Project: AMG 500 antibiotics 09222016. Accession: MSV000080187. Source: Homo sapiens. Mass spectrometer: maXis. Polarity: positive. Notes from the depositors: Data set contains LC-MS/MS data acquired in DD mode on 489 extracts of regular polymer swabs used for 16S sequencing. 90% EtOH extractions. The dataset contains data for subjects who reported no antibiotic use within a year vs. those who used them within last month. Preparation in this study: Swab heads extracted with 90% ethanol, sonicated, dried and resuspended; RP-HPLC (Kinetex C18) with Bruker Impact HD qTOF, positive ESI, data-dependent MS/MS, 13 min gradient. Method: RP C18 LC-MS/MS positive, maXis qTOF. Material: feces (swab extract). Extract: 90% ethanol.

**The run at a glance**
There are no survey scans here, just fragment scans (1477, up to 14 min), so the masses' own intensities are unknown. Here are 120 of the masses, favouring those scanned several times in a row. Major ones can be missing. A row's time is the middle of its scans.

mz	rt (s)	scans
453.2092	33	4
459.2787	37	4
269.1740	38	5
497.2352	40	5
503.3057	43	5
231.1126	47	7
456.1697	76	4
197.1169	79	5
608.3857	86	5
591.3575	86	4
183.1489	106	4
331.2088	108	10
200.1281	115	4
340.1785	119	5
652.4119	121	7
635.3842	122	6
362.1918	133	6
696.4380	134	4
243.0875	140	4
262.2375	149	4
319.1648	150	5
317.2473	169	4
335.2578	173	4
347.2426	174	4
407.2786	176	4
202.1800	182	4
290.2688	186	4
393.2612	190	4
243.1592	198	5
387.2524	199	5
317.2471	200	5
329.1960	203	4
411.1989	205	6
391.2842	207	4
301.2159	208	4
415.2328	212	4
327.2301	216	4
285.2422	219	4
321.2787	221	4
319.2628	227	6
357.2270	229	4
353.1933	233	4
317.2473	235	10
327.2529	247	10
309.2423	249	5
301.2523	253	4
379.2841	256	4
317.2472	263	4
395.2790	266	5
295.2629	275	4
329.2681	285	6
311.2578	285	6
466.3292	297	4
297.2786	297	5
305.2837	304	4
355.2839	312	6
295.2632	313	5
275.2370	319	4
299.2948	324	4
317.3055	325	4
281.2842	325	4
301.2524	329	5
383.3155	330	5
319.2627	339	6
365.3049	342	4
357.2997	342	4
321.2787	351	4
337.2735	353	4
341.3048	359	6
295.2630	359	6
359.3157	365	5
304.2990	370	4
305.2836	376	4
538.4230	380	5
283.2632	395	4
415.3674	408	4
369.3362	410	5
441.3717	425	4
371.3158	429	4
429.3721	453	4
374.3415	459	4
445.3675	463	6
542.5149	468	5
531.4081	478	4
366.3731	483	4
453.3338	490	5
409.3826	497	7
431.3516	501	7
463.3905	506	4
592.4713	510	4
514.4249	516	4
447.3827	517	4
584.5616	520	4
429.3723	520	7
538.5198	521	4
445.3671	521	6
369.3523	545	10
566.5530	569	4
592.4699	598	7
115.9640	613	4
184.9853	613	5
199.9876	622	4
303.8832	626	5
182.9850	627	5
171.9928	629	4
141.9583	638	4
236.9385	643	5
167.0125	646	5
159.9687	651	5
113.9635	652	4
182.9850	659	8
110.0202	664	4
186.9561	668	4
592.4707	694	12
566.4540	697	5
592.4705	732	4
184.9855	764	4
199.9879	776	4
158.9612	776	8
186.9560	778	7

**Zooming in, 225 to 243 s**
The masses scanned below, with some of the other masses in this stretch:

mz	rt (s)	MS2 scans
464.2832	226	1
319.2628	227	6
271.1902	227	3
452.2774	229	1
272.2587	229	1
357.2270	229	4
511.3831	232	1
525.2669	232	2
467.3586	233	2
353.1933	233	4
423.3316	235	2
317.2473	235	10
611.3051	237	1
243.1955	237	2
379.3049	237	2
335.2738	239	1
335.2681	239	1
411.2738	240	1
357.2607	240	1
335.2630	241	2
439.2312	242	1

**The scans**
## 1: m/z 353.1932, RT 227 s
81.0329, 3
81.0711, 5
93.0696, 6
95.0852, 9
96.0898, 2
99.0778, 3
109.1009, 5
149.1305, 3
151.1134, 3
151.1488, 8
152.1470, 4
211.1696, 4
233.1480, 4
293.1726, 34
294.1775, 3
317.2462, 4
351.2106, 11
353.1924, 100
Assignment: Ion formula C17H30NaO6+; adduct and structure open.
Fragment ions: 353.1924 precursor; 293.1726 C15H26NaO4+ loss of C2H4O2; 211.1696 C13H23O2+ loss of C4H7NaO4; 151.1488 C11H19+; 109.1009 C8H13+; 95.0852 C7H11+; 93.0696 C7H9+; 81.0329 C5H5O+

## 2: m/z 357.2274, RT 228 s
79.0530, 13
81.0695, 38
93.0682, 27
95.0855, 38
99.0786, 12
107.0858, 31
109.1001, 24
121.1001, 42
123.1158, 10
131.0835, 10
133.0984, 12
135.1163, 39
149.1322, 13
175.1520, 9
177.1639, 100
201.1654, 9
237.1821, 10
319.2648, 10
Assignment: C19H33O6+; most likely C19H32O6 as [M+H]+. No structure assigned.
Fragment ions: 177.1639 C13H21+ loss of C6H12O6; 149.1322 C11H17+; 135.1163 C10H15+; 123.1158 C9H15+; 121.1001 C9H13+; 109.1001 C8H13+; 107.0858 C8H11+; 95.0855 C7H11+; 81.0695 C6H9+

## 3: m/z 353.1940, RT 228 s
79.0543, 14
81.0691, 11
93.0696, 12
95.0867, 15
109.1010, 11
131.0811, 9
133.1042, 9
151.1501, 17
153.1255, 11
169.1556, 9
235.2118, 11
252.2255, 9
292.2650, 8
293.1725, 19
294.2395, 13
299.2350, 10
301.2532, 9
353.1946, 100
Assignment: Best ion formula, uncertain: C17H30NaO6+. This scan alone may not settle the call.

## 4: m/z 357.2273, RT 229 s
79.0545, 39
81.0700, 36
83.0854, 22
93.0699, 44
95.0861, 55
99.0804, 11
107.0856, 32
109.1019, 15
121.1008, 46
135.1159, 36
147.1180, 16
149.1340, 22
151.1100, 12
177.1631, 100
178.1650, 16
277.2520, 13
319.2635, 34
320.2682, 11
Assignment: C19H33O6+; most likely C19H32O6 as [M+H]+. No structure assigned.
Fragment ions: 177.1631 C13H21+ loss of C6H12O6; 135.1159 C10H15+; 121.1008 C9H13+; 109.1019 C8H13+; 107.0856 C8H11+; 99.0804 C6H11O+; 95.0861 C7H11+; 93.0699 C7H9+; 83.0854 C6H11+; 81.0700 C6H9+; 79.0545 C6H7+

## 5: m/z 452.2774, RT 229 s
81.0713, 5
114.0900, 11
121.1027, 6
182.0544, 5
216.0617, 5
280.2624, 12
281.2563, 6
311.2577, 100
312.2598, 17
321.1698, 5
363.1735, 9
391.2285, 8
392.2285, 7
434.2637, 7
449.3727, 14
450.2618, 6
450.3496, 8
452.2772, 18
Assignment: [M+H]+ of LPE 16:1, C21H42NO7P (rule-based lipid annotation).
Fragment ions: 452.2772 precursor; 434.2637 C21H41NO6P+ loss of H2O; 311.2577 C19H35O3+ loss of C2H8NO4P; 280.2624 C18H34NO+ loss of C3H9O6P; 216.0617 C5H15NO6P+

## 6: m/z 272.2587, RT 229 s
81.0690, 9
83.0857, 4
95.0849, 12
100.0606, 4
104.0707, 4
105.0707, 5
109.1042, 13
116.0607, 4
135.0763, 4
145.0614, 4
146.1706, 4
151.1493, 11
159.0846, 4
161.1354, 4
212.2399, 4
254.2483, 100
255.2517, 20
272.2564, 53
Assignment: C16H34NO2+; most likely C16H33NO2 as [M+H]+. No structure assigned. This scan alone may not settle the call.
Fragment ions: 272.2564 precursor; 254.2483 C16H32NO+ loss of H2O; 105.0707 C8H9+; 95.0849 C7H11+; 81.0690 C6H9+
Chance of each structure for C16H33NO2 [M+H]+: 3-dehydrohexadecasphinganine, CCCCCCCCCCCCCC(=O)C(N)CO 12%; not listed 88%

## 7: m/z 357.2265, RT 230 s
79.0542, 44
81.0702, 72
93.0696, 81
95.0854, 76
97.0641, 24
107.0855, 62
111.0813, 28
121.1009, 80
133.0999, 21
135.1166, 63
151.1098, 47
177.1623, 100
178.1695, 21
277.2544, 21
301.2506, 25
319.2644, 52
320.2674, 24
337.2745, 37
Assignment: C19H33O6+; most likely C19H32O6 as [M+H]+. No structure assigned. This scan alone may not settle the call.
Fragment ions: 135.1166 C10H15+; 121.1009 C9H13+; 107.0855 C8H11+; 97.0641 C6H9O+; 95.0854 C7H11+; 93.0696 C7H9+; 81.0702 C6H9+; 79.0542 C6H7+

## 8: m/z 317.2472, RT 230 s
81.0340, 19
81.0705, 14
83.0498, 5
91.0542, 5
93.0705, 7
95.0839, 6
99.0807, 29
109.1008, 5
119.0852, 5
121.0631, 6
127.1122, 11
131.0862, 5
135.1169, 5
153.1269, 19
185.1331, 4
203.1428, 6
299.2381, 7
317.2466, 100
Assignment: Ion formula C21H33O2+; adduct and structure open.
Fragment ions: 317.2466 precursor; 299.2381 C21H31O+ loss of H2O; 203.1428 C14H19O+ loss of C7H14O; 185.1331 C14H17+ loss of C7H16O2; 153.1269 C10H17O+ loss of C11H16O; 135.1169 C10H15+ loss of C11H18O2; 131.0862 C10H11+ loss of C11H22O2; 127.1122 C8H15O+ loss of C13H18O; 119.0852 C9H11+ loss of C12H22O2; 109.1008 C8H13+; 99.0807 C6H11O+; 93.0705 C7H9+; 91.0542 C7H7+; 83.0498 C5H7O+; 81.0705 C6H9+; 81.0340 C5H5O+

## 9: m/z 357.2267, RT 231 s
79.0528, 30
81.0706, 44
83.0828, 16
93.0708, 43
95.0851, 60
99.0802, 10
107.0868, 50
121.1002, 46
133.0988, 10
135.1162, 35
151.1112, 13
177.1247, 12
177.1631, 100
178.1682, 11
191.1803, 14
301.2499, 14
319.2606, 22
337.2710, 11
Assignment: Ion formula C19H33O6+; adduct and structure open. This scan alone may not settle the call.
Fragment ions: 177.1631 C13H21+ loss of C6H12O6; 151.1112 C10H15O+; 135.1162 C10H15+; 121.1002 C9H13+; 99.0802 C6H11O+; 95.0851 C7H11+; 81.0706 C6H9+

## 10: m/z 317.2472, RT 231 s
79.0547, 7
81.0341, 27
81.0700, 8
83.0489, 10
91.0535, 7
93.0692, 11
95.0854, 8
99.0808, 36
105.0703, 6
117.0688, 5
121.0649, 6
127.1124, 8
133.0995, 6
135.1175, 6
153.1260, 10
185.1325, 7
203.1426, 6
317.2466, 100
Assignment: Ion formula C21H33O2+; adduct and structure open.
Fragment ions: 317.2466 precursor; 203.1426 C14H19O+ loss of C7H14O; 185.1325 C14H17+ loss of C7H16O2; 135.1175 C10H15+ loss of C11H18O2; 127.1124 C8H15O+ loss of C13H18O; 121.0649 C8H9O+ loss of C13H24O; 117.0688 C9H9+; 105.0703 C8H9+; 99.0808 C6H11O+; 95.0854 C7H11+; 93.0692 C7H9+; 91.0535 C7H7+; 83.0489 C5H7O+; 81.0700 C6H9+; 81.0341 C5H5O+; 79.0547 C6H7+
Chance of each structure for C21H32O2 [M+H]+: CCCCCC(=O)C=CC=CCCCCCCCc1ccco1 (in silico) 11%; not listed 89%

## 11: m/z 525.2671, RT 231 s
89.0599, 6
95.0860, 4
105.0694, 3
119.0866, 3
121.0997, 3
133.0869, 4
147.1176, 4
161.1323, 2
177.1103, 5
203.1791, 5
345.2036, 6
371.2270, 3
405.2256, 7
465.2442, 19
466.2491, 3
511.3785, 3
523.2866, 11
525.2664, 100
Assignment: Precursor loses C2H4O2 to 465.2442, C6H12O6 to 345.2036. Small ions: 161.1323 C12H17+, 105.0694 C8H9+, 95.0860 C7H11+, 89.0599 C4H9O2+.

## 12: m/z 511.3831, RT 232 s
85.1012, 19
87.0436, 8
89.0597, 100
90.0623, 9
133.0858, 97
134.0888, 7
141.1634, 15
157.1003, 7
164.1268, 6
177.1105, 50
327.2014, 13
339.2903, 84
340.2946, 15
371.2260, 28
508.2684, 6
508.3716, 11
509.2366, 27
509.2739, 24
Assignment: Tentatively CCCCCCCCCCOCCOCCOCCOCCOCCOCCOCCOCCO or a related isomer (C26H54O9, [M+H]+). This scan alone may not settle the call.
Fragment ions: 371.2260 C16H35O9+ loss of C10H20; 327.2014 C14H31O8+ loss of C12H24O; 157.1003 C12H13+; 141.1634 C10H21+; 133.0858 C6H13O3+; 89.0597 C4H9O2+; 87.0436 C4H7O2+; 85.1012 C6H13+

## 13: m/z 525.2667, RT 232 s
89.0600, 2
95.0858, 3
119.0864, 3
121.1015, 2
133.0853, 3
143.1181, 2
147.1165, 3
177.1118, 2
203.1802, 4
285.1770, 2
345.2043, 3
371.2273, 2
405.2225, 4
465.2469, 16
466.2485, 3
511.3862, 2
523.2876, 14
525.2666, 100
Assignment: Precursor loses C2H4O2 to 465.2469, C6H12O6 to 345.2043. Small ions: 147.1165 C11H15+, 143.1181 C7H15N2O+, 121.1015 C9H13+, 95.0858 C7H11+, 89.0600 C4H9O2+.

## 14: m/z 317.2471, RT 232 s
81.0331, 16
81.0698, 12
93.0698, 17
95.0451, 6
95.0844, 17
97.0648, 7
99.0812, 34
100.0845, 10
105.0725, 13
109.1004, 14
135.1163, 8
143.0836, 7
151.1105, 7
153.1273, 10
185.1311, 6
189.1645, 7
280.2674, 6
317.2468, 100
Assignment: Ion formula C21H33O2+; adduct and structure open.

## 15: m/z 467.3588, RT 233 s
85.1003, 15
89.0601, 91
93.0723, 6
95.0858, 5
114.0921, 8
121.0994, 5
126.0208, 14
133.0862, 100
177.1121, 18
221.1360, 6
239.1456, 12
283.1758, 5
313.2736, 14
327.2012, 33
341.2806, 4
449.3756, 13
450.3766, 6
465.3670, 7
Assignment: C24H51O8+; most likely C24H50O8 as [M+H]+. No structure assigned.
Fragment ions: 327.2012 C14H31O8+ loss of C10H20; 283.1758 C12H27O7+ loss of C12H24O; 177.1121 C8H17O4+; 133.0862 C6H13O3+; 95.0858 C7H11+; 89.0601 C4H9O2+; 85.1003 C6H13+
Chance of each structure for C24H50O8 [M+H]+: CCCCCCCCCCOCCOCCOCCOCCOCCOCCOCCO 16%; not listed 84%

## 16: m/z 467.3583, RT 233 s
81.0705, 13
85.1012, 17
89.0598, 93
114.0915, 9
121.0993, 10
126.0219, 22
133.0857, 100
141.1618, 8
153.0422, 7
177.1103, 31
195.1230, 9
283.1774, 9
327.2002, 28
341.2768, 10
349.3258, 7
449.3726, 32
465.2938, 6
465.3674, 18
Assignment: C24H51O8+; most likely C24H50O8 as [M+H]+. No structure assigned.
Fragment ions: 327.2002 C14H31O8+ loss of C10H20; 195.1230 C8H19O5+; 133.0857 C6H13O3+; 89.0598 C4H9O2+; 85.1012 C6H13+; 81.0705 C6H9+
Chance of each structure for C24H50O8 [M+H]+: CCCCCCCCCCOCCOCCOCCOCCOCCOCCOCCO 21%; OCCOCCOCCOCCCCCCCCCCCCOCCOCCOCCO 11%; not listed 68%

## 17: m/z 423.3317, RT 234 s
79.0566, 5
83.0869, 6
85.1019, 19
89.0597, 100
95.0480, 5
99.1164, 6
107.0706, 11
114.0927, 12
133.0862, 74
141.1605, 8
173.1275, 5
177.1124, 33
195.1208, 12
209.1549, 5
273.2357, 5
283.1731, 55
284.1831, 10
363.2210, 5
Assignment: Tentatively CCCCCCCCCCOCCOCCOCCOCCOCCOCCO or a related isomer (C22H46O7, [M+H]+).
Fragment ions: 283.1731 C12H27O7+ loss of C10H20; 177.1124 C8H17O4+; 133.0862 C6H13O3+; 107.0706 C4H11O3+; 99.1164 C7H15+; 89.0597 C4H9O2+; 85.1019 C6H13+

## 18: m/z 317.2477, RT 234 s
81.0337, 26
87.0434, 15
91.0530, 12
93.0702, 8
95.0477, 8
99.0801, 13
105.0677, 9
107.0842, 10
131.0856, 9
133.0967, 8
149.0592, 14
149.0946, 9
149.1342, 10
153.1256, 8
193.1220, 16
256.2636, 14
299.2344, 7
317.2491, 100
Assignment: Small ions: 131.0856 C10H11+, 93.0702 C7H9+, 87.0434 C4H7O2+, 81.0337 C5H5O+.

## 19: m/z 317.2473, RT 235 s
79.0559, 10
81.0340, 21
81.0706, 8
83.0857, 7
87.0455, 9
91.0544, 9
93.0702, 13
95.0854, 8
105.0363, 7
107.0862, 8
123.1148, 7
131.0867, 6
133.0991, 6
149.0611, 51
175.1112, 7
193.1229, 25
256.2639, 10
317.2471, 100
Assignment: Ion formula C21H33O2+; adduct and structure open.

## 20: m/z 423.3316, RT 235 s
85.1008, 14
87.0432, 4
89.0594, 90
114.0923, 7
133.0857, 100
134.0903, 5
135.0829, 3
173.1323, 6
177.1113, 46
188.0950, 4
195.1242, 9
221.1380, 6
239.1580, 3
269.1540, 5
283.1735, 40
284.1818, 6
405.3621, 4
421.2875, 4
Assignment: Tentatively CCCCCCCCCCOCCOCCOCCOCCOCCOCCO or a related isomer (C22H46O7, [M+H]+).
Fragment ions: 283.1735 C12H27O7+ loss of C10H20; 221.1380 C10H21O5+; 177.1113 C8H17O4+; 173.1323 C13H17+; 133.0857 C6H13O3+; 89.0594 C4H9O2+; 87.0432 C4H7O2+; 85.1008 C6H13+

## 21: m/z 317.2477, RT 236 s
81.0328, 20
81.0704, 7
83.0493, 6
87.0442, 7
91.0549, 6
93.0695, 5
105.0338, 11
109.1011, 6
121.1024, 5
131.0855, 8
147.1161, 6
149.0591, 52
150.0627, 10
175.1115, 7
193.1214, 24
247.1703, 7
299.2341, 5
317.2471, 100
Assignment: Ion formula C21H33O2+; adduct and structure open. This scan alone may not settle the call.
Fragment ions: 317.2471 precursor; 193.1214 C12H17O2+ loss of C9H16; 175.1115 C12H15O+ loss of C9H18O; 149.0591 C9H9O2+ loss of C12H24; 147.1161 C11H15+ loss of C10H18O2; 131.0855 C10H11+ loss of C11H22O2; 109.1011 C8H13+; 105.0338 C7H5O+; 93.0695 C7H9+; 91.0549 C7H7+; 87.0442 C4H7O2+; 83.0493 C5H7O+; 81.0704 C6H9+; 81.0328 C5H5O+

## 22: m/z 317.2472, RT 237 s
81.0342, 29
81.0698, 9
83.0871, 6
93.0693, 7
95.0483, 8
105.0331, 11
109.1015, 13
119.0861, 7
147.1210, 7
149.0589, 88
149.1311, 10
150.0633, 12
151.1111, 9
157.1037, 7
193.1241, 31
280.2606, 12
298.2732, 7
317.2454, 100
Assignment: Ion formula C21H33O2+; adduct and structure open. This scan alone may not settle the call.
Fragment ions: 317.2454 precursor; 151.1111 C10H15O+ loss of C11H18O; 149.0589 C9H9O2+ loss of C12H24; 119.0861 C9H11+ loss of C12H22O2; 109.1015 C8H13+; 105.0331 C7H5O+; 95.0483 C6H7O+; 93.0693 C7H9+; 81.0698 C6H9+; 81.0342 C5H5O+

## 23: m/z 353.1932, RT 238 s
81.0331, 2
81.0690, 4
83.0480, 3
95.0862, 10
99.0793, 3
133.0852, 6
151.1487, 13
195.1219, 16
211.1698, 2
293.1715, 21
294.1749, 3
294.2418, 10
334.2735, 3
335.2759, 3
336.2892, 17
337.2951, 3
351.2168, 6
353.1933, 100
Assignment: C17H30NaO6+; most likely C17H30O6 as [M+Na]+. No structure assigned.
Fragment ions: 353.1933 precursor; 293.1715 C15H26NaO4+ loss of C2H4O2; 211.1698 C13H23O2+ loss of C4H7NaO4; 195.1219 C8H19O5+ loss of C9H11NaO; 151.1487 C11H19+; 133.0852 C6H13O3+; 99.0793 C6H11O+; 95.0862 C7H11+; 83.0480 C5H7O+; 81.0690 C6H9+; 81.0331 C5H5O+
Chance of each structure for C17H30O6 [M+Na]+: CCCCCCCCC(OC(C)=O)C(COC(C)=O)OC(C)=O (in silico) 5%; 2,2-bis(acetyloxymethyl)nonyl acetate, CCCCCCCC(COC(C)=O)(COC(C)=O)COC(C)=O 5%; not listed 90%

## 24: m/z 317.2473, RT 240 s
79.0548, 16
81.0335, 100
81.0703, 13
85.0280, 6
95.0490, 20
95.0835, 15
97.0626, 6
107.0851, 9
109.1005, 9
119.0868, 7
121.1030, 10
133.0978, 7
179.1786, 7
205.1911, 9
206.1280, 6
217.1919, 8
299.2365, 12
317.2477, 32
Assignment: Ion formula C21H33O2+; adduct and structure open.
Fragment ions: 317.2477 precursor; 299.2365 C21H31O+ loss of H2O; 179.1786 C13H23+ loss of C8H10O2; 109.1005 C8H13+; 107.0851 C8H11+; 95.0490 C6H7O+; 85.0280 C4H5O2+; 81.0703 C6H9+; 81.0335 C5H5O+; 79.0548 C6H7+

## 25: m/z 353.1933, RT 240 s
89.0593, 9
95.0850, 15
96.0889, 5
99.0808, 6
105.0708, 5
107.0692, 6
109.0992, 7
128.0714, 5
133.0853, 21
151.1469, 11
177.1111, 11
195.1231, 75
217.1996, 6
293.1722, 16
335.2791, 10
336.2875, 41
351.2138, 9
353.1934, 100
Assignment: Best ion formula, uncertain: C17H30NaO6+. This scan alone may not settle the call.
Fragment ions: 353.1934 precursor; 293.1722 C15H26NaO4+ loss of C2H4O2; 195.1231 C8H19O5+ loss of C9H11NaO; 177.1111 C8H17O4+ loss of C9H13NaO2; 151.1469 C11H19+; 133.0853 C6H13O3+; 107.0692 C4H11O3+; 99.0808 C6H11O+; 95.0850 C7H11+; 89.0593 C4H9O2+

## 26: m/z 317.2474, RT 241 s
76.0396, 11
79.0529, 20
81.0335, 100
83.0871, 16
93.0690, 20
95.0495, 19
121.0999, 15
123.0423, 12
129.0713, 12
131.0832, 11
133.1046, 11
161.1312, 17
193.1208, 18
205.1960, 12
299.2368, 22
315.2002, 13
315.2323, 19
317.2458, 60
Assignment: Ion formula C21H33O2+; adduct and structure open.

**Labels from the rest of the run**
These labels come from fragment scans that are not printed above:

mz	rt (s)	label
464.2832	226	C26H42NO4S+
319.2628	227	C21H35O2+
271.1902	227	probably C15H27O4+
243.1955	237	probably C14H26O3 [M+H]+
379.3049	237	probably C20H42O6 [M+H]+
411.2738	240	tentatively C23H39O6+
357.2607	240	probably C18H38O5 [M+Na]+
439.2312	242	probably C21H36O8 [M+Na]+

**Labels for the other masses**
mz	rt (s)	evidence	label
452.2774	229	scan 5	LPE 16:1, C21H42NO7P [M+H]+
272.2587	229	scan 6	probably C16H33NO2 [M+H]+
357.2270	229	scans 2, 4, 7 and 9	probably C19H32O6 [M+H]+
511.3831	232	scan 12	tentatively CCCCCCCCCCOCCOCCOCCOCCOCCOCCOCCOCCO or an isomer, C26H54O9 [M+H]+, usually a lab contaminant
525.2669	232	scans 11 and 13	unknown
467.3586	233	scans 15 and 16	probably C24H50O8 [M+H]+
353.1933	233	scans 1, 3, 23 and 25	probably C17H30O6 [M+Na]+
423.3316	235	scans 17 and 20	tentatively CCCCCCCCCCOCCOCCOCCOCCOCCOCCO or an isomer, C22H46O7 [M+H]+, usually a lab contaminant
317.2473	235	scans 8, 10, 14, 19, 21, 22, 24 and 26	C21H33O2+
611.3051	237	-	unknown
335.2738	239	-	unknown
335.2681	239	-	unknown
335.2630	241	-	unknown